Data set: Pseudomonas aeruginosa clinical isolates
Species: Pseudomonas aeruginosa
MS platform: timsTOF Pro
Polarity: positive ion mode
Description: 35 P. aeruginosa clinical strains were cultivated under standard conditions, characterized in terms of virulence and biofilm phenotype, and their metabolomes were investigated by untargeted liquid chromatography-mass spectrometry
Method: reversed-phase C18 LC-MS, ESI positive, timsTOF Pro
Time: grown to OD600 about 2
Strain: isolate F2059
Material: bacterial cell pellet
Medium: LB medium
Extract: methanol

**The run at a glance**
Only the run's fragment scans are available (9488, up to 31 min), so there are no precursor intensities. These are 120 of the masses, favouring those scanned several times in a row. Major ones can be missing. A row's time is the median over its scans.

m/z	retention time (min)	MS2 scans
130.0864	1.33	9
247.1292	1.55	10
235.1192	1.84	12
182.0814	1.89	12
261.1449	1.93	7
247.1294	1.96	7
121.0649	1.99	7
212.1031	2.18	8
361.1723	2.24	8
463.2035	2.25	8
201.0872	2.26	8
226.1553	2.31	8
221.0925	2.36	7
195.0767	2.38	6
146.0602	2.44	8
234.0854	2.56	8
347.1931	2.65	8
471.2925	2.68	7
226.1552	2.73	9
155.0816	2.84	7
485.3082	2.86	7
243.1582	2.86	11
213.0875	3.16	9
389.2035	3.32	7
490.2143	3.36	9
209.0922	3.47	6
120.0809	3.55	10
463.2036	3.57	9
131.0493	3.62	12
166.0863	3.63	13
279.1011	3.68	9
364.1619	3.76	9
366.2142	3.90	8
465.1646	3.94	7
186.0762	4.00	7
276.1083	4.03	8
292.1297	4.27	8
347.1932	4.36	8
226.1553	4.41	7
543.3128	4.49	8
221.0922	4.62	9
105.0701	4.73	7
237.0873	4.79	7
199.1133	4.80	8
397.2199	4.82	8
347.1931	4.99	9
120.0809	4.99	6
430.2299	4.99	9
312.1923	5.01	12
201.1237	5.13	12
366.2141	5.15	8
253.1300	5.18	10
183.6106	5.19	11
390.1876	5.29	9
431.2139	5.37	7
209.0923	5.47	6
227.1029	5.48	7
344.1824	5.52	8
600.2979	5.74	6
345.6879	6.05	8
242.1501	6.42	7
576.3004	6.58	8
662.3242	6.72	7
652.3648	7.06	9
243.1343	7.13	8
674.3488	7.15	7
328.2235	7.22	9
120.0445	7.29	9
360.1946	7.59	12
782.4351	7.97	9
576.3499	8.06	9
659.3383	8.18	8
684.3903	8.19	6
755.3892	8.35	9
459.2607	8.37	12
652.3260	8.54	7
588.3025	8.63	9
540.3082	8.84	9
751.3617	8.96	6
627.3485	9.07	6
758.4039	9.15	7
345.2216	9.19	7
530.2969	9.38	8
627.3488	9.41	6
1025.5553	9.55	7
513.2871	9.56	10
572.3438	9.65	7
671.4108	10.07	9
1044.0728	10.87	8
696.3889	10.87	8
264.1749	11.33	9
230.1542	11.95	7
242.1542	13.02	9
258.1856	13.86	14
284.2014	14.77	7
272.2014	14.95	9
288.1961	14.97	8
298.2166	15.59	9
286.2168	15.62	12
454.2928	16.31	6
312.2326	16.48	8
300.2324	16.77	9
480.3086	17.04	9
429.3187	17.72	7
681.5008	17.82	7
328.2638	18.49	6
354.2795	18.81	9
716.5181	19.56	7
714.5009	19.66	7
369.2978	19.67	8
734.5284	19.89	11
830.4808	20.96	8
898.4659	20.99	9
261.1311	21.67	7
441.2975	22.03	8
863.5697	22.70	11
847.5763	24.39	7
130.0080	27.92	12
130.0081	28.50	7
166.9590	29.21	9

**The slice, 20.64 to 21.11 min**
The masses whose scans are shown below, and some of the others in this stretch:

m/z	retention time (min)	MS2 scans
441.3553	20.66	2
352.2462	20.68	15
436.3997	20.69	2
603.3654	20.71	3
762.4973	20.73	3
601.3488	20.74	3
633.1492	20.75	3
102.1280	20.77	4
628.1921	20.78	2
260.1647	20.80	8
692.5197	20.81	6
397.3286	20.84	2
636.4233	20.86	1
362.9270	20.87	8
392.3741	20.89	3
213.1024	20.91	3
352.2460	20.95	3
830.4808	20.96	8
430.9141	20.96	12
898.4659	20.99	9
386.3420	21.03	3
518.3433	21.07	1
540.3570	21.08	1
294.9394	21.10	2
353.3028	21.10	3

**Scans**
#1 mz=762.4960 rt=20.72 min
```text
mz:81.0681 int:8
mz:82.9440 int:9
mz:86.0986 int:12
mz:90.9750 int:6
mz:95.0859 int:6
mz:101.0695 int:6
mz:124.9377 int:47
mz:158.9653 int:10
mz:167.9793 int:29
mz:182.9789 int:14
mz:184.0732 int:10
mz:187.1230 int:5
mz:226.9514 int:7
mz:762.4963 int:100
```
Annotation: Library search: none. Formula: undetermined. Fragments with one fitting formula: 95.0859 C7H11+.

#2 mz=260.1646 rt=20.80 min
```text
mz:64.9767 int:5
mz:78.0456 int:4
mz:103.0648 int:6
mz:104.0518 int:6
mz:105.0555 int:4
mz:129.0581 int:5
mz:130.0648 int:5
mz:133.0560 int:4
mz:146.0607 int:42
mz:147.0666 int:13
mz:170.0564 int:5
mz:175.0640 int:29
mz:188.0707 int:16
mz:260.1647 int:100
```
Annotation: Tentatively 2-heptyl-3-hydroxy-4(1H)-Quinolone, CCCCCCCc1nc2ccccc2c(O)c1O (C16H21NO2, [M+H]+). A better scan would help confirm this.
Fragment ions:
  260.1647 C16H22NO2+ precursor
  188.0707 C11H10NO2+
  146.0607 C9H8NO+
  130.0648 C9H8N+
  129.0581 C9H7N+•
  78.0456 C6H6+•
Chance of each structure for C16H21NO2 [M+H]+:
  0.63 2-heptyl-3-hydroxy-4(1H)-Quinolone, CCCCCCCc1nc2ccccc2c(O)c1O
  0.37 not listed

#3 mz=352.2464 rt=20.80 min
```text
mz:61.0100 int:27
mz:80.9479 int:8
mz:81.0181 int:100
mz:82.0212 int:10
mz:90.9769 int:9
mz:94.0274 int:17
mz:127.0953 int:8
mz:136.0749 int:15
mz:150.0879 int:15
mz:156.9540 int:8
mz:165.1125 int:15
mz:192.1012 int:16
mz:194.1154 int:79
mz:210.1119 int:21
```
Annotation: Likely formula C18H35NO4 ([M+Na]+, ion C18H35NNaO4+). A better scan would help confirm this.
Fragment ions:
  194.1154 C9H17NNaO2+
  165.1125 C7H17O4+
  136.0749 C8H10NO+
  94.0274 C3H5NNaO+
Chance of each structure for C18H35NO4 [M+Na]+:
  0.11 CCCCCCCCC1OOC(CCCCCCCC(N)=O)O1 (in silico)
  0.89 not listed

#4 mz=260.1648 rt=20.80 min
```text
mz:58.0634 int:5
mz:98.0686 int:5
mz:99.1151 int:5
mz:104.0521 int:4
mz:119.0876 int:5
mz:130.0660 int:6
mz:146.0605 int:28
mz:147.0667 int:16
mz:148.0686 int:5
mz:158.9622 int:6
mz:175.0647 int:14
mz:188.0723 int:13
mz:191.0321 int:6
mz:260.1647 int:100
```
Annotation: The ion is C16H22NO2+. A better scan would help confirm this.

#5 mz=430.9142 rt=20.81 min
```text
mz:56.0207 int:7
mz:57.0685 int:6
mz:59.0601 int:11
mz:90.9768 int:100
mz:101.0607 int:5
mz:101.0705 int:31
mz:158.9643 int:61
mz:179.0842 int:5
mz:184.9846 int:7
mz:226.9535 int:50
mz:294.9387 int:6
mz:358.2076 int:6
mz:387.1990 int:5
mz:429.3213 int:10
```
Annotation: Reads as salt cluster ion.

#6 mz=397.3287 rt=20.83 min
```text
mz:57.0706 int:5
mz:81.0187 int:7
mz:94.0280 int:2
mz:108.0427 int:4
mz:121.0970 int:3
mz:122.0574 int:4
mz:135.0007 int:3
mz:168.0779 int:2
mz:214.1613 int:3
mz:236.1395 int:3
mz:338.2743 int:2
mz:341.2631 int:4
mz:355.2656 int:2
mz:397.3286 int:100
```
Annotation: Ion formula probably C22H46NaO4+. This ion alone may not settle the call.

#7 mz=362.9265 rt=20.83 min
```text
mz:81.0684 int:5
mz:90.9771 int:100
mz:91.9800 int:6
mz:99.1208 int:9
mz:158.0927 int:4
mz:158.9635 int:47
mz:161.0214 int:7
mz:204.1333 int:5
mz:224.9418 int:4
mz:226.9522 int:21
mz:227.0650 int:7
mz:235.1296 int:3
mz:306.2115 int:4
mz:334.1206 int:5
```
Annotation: Reads as salt cluster ion.

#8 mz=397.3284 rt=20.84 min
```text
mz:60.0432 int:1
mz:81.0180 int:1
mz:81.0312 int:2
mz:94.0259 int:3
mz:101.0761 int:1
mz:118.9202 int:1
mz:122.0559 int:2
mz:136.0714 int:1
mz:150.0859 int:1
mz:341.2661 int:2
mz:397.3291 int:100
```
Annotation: Likely formula C22H46O4 ([M+Na]+, ion C22H46NaO4+). This ion alone may not settle the call.
Fragment ions:
  397.3291 C22H46NaO4+ precursor
  341.2661 C18H38NaO4+
  81.0312 C3H6NaO+

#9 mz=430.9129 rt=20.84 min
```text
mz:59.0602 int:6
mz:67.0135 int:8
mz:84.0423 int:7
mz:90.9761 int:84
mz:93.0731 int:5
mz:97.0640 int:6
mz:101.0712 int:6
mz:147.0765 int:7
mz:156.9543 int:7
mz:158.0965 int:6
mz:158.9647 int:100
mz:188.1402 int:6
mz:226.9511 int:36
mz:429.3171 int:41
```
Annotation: Reads as salt cluster ion.

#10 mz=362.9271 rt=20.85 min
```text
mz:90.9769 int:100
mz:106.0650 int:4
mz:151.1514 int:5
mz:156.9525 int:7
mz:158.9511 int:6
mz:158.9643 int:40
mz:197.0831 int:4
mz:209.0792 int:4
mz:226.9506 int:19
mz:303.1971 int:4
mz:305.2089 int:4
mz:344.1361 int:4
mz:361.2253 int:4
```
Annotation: Reads as salt cluster ion.

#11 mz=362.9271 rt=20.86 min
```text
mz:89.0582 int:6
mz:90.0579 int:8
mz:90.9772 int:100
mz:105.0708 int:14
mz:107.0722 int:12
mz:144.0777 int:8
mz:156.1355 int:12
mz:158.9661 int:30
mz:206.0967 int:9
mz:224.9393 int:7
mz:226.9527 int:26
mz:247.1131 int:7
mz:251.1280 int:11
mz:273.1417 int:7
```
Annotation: Reads as salt cluster ion.

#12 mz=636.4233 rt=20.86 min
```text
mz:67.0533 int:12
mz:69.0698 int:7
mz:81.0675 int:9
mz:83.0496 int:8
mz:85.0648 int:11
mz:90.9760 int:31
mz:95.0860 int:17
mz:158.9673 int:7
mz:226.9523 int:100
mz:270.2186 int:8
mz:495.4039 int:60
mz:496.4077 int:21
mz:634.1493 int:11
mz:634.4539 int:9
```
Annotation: Ion formula probably C32H63NO9P+. Some main peaks are unassigned, so the spectrum may be mixed.

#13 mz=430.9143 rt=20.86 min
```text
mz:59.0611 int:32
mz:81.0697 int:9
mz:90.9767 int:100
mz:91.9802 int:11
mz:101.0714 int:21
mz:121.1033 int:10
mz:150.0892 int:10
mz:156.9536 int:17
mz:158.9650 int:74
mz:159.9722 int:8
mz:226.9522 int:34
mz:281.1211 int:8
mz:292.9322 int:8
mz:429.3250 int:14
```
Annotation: Reads as salt cluster ion.

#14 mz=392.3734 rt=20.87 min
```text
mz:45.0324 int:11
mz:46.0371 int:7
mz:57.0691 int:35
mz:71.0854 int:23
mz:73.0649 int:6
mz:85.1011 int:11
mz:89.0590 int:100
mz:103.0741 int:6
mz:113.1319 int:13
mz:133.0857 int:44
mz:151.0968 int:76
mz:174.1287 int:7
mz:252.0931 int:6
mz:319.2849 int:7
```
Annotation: Appears at about the same time as scan 8, and the two masses fit one molecule, C22H46O4, as [M+Na]+ there and [M+NH4]+ here. The ion is then C22H50NO4+.
Fragment ions:
  319.2849 C18H39O4+
  151.0968 C6H15O4+
  113.1319 C8H17+
  85.1011 C6H13+
  73.0649 C4H9O+
  71.0854 C5H11+
  57.0691 C4H9+
Chance of each structure for C22H46O4 [M+NH4]+:
  0.27 2-[2-(2-hexadecoxyethoxy)ethoxy]ethanol, CCCCCCCCCCCCCCCCOCCOCCOCCO
  0.73 not listed

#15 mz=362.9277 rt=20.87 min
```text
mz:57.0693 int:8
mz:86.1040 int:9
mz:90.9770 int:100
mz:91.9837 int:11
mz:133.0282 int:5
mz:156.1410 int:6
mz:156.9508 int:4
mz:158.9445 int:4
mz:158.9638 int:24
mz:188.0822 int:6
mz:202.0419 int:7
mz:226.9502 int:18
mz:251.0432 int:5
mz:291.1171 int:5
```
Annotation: Reads as salt cluster ion.

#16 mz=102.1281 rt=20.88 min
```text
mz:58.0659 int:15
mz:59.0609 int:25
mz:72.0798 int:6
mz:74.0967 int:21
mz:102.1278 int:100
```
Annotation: Likely formula C6H15N ([M+H]+, ion C6H16N+). Class: Organonitrogen compounds.
Fragment ions:
  102.1278 C6H16N+ precursor
  74.0967 C4H12N+
  58.0659 C3H8N+
Chance of each structure for C6H15N [M+H]+:
  0.53 Triethylamine, CCN(CC)CC
  0.03 hexylamine, CCCCCCN
  0.44 not listed

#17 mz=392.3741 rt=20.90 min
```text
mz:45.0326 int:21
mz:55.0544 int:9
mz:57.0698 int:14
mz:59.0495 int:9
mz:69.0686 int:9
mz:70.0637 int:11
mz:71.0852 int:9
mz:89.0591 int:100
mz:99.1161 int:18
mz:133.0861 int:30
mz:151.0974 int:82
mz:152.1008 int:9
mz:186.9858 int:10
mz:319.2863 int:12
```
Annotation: Comes out with scan 8, and together they fit one molecule, C22H46O4, as [M+Na]+ there and [M+NH4]+ here. That would make the ion C22H50NO4+.
Fragment ions:
  151.0974 C6H15O4+
  99.1161 C7H15+
  71.0852 C5H11+
  59.0495 C3H7O+
  57.0698 C4H9+
  55.0544 C4H7+
  45.0326 C2H5O+

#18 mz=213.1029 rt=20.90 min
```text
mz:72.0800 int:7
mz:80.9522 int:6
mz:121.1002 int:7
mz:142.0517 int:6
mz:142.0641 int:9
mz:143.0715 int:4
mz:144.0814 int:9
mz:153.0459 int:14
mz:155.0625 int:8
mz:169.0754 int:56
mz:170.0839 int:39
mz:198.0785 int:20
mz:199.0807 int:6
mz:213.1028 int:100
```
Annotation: Likely formula C13H12N2O ([M+H]+, ion C13H13N2O+). A better scan would help confirm this.
Fragment ions:
  213.1028 C13H13N2O+ precursor
  198.0785 C12H10N2O+•
  170.0839 C11H10N2+•
  169.0754 C11H9N2+
  144.0814 C10H10N+
Chance of each structure for C13H12N2O [M+H]+:
  0.39 Harmine, COc1ccc2c(c1)[nH]c1c(C)nccc12
  0.08 6-Methoxyharman, COc1ccc2[nH]c3c(C)nccc3c2c1
  0.04 7-methoxy-1-methyl-2H-pyrido[3,4-b]indole, COc1ccc2c3cc[nH]c(C)c-3nc2c1
  0.49 not listed

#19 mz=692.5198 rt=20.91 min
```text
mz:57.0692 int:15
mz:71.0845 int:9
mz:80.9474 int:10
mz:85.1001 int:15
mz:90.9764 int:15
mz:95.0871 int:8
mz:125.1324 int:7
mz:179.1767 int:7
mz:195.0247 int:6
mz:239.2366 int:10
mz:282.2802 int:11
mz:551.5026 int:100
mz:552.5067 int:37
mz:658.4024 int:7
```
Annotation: phosphatidylethanolamine; PE 32:0; C37H74NO8P; [M+H]+.
Fragment ions:
  551.5026 C35H67O4+
  282.2802 C18H36NO+
  239.2366 C16H31O+
  125.1324 C9H17+
  57.0692 C4H9+

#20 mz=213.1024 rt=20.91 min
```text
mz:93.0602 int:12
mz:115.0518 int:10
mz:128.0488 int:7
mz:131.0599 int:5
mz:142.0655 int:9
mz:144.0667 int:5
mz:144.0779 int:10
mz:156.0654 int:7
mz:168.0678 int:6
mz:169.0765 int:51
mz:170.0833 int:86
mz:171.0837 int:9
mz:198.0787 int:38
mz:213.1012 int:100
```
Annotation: Neutral formula C13H12N2O ([M+H]+); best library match Harmine, SMILES COc1ccc2c(c1)[nH]c1c(C)nccc12.
Fragment ions:
  213.1012 C13H13N2O+ precursor
  198.0787 C12H10N2O+•
  170.0833 C11H10N2+•
  169.0765 C11H9N2+
  142.0655 C10H8N+
  128.0488 C9H6N+

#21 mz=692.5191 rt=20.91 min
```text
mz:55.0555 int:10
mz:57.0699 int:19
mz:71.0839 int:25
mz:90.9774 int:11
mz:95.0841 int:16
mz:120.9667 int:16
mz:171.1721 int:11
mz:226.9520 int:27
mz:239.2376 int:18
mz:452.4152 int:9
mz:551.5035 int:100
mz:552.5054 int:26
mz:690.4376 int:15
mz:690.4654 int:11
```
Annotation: [M+H]+ of PE 32:0, C37H74NO8P (rule-based lipid annotation). Sum composition; the individual chains are not resolved.
Fragment ions:
  551.5035 C35H67O4+
  239.2376 C16H31O+
  57.0699 C4H9+

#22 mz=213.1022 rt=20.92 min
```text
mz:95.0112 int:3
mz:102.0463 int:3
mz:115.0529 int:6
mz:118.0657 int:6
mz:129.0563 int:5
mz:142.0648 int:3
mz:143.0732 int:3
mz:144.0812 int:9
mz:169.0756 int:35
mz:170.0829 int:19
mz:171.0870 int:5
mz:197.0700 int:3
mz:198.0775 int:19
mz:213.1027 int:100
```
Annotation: The ion is C13H13N2O+. A better scan would help confirm this.

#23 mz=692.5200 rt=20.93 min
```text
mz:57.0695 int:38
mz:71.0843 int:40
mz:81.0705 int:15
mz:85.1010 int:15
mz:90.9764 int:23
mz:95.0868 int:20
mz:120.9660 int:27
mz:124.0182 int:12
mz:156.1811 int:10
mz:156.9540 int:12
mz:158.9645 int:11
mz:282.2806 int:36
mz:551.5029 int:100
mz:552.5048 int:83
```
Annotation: Level 3: PE 32:0 | C37H74NO8P | [M+H]+.
Fragment ions:
  551.5029 C35H67O4+
  282.2806 C18H36NO+
  156.9540 CH2O7P+
  85.1010 C6H13+
  81.0705 C6H9+
  57.0695 C4H9+

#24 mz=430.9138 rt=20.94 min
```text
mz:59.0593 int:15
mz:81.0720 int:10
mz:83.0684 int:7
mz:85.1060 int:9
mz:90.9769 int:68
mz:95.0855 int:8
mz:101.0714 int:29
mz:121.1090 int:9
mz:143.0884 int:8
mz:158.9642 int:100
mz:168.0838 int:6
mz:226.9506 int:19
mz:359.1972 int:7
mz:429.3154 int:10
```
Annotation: Reads as salt cluster ion.

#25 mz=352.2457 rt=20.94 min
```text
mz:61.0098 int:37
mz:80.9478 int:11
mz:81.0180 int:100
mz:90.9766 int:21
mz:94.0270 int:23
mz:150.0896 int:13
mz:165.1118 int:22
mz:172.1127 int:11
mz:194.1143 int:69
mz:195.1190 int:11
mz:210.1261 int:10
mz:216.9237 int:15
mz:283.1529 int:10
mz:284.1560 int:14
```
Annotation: Ion formula probably C18H35NNaO4+. A better scan would help confirm this.

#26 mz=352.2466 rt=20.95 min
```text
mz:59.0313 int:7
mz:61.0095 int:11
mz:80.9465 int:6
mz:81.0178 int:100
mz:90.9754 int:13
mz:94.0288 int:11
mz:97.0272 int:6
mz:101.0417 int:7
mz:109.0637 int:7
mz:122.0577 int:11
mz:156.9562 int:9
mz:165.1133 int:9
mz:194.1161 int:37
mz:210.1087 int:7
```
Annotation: Ion formula probably C18H35NNaO4+. A better scan would help confirm this.
Fragment ions:
  194.1161 C9H17NNaO2+
  165.1133 C7H17O4+
  122.0577 C5H9NNaO+
  94.0288 C5H4NO+
Chance of each structure for C18H35NO4 [M+Na]+:
  0.11 CCCCCCCCC1OOC(CCCCCCCC(N)=O)O1 (in silico)
  0.89 not listed

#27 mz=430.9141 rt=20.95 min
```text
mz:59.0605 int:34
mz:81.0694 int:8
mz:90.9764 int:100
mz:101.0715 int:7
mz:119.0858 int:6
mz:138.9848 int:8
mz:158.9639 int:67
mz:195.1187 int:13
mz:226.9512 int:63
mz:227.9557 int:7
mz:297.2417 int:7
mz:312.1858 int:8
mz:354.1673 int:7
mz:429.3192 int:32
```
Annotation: Reads as salt cluster ion.

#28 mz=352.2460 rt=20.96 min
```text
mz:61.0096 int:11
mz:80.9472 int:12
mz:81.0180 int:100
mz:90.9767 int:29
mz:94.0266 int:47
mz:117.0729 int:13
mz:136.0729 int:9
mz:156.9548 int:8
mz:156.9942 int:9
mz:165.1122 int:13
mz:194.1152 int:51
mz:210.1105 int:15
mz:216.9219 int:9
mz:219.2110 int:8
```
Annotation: Likely formula C18H35NO4 ([M+Na]+, ion C18H35NNaO4+). A better scan would help confirm this.
Fragment ions:
  219.2110 C16H27+
  210.1105 C9H17NNaO3+
  194.1152 C9H17NNaO2+
  165.1122 C7H17O4+
  136.0729 C6H11NNaO+
  94.0266 C3H5NNaO+
Chance of each structure for C18H35NO4 [M+Na]+:
  0.14 CCCCCCCCC1OOC(CCCCCCCC(N)=O)O1 (in silico)
  0.86 not listed

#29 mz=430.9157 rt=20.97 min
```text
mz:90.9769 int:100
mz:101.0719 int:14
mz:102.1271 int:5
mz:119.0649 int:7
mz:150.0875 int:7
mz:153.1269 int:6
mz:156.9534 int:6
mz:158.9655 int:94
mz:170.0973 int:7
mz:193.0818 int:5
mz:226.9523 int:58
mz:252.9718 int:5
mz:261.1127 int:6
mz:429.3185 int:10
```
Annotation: Reads as salt cluster ion.

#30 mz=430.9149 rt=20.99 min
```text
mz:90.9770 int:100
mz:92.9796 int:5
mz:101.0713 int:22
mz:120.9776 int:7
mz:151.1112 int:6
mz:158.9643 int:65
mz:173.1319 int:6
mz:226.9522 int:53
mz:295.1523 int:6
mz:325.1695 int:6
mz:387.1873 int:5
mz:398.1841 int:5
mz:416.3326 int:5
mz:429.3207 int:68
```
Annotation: Reads as salt cluster ion.

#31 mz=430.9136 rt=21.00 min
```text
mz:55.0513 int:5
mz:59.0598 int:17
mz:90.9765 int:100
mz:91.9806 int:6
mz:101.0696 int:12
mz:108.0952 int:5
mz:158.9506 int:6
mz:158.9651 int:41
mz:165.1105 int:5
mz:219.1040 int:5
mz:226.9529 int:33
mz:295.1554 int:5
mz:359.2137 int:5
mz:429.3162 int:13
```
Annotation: Reads as salt cluster ion.

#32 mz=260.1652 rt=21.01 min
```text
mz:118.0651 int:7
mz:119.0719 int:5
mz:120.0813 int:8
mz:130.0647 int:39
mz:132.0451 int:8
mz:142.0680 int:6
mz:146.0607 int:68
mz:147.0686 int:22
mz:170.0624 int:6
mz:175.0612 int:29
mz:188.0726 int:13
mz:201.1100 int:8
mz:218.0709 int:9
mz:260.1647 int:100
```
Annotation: Tentatively 2-heptyl-3-hydroxy-4(1H)-Quinolone, CCCCCCCc1nc2ccccc2c(O)c1O (C16H21NO2, [M+H]+). A better scan would help confirm this.
Fragment ions:
  260.1647 C16H22NO2+ precursor
  147.0686 C9H9NO+•
  146.0607 C9H8NO+
  132.0451 C8H6NO+
  130.0647 C9H8N+
  120.0813 C8H10N+
  118.0651 C8H8N+
Chance of each structure for C16H21NO2 [M+H]+:
  0.68 2-heptyl-3-hydroxy-4(1H)-Quinolone, CCCCCCCc1nc2ccccc2c(O)c1O
  0.32 not listed

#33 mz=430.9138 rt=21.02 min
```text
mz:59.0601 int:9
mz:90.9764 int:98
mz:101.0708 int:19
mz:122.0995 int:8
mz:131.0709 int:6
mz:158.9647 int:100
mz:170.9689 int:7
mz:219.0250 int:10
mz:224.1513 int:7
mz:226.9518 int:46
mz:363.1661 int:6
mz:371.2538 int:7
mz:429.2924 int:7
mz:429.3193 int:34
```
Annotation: Reads as salt cluster ion.

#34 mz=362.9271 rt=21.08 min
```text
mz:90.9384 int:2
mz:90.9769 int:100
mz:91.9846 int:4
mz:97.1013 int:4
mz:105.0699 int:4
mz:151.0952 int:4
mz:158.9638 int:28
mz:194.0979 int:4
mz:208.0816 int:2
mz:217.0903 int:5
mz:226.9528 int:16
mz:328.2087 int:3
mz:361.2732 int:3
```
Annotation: Reads as salt cluster ion.

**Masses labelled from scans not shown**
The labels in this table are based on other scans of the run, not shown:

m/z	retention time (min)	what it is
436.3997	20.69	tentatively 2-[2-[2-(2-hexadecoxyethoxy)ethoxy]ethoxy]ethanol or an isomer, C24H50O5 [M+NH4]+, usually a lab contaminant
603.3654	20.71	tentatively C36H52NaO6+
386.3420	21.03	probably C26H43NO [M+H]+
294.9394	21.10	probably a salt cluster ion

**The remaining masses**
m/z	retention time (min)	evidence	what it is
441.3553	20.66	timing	probably [M+Na]+ of the molecule that gives 436.3997 (C24H50O5), usually a lab contaminant
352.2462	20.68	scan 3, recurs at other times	probably C18H35NO4 [M+Na]+ (perhaps background, or a peak's tail)
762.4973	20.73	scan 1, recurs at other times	not assigned (perhaps background, or a peak's tail)
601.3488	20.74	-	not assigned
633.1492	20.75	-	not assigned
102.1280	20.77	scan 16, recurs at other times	probably C6H15N [M+H]+ (perhaps background, or a peak's tail)
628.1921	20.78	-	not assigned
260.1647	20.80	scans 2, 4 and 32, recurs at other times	tentatively 2-heptyl-3-hydroxy-4(1H)-Quinolone, C16H21NO2 [M+H]+ (perhaps background, or a peak's tail)
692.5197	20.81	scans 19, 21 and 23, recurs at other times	PE 32:0, C37H74NO8P [M+H]+ (perhaps background, or a peak's tail)
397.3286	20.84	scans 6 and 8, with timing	probably [M+Na]+ of the molecule that gives 392.3741 (C22H46O4)
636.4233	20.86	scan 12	tentatively C32H63NO9P+ (the spectrum may be mixed)
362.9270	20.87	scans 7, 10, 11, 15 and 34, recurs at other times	probably a salt cluster ion (perhaps background, or a peak's tail)
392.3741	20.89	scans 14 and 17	probably C22H46O4 [M+NH4]+
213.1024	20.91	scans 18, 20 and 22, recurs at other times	putatively Harmine, C13H12N2O [M+H]+ (perhaps background, or a peak's tail)
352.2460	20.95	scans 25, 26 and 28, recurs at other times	probably C18H35NO4 [M+Na]+ (perhaps background, or a peak's tail)
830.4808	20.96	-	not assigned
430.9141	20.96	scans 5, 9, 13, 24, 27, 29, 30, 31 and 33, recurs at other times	probably a salt cluster ion (perhaps background, or a peak's tail)
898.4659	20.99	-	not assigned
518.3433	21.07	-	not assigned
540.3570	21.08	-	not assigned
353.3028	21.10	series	probably a PEG-type polymer or detergent, one of a series with steps of C2H4O

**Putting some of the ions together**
- At 20.69 min, 2 masses probably come from one molecule, tentatively 2-[2-[2-(2-hexadecoxyethoxy)ethoxy]ethoxy]ethanol or an isomer (C24H50O5), usually a lab contaminant: 436.3997 [M+NH4]+ and 441.3553 [M+Na]+.
- At 20.89 min, 2 masses probably come from one molecule, C22H46O4: 392.3741 [M+NH4]+ and 397.3286 [M+Na]+.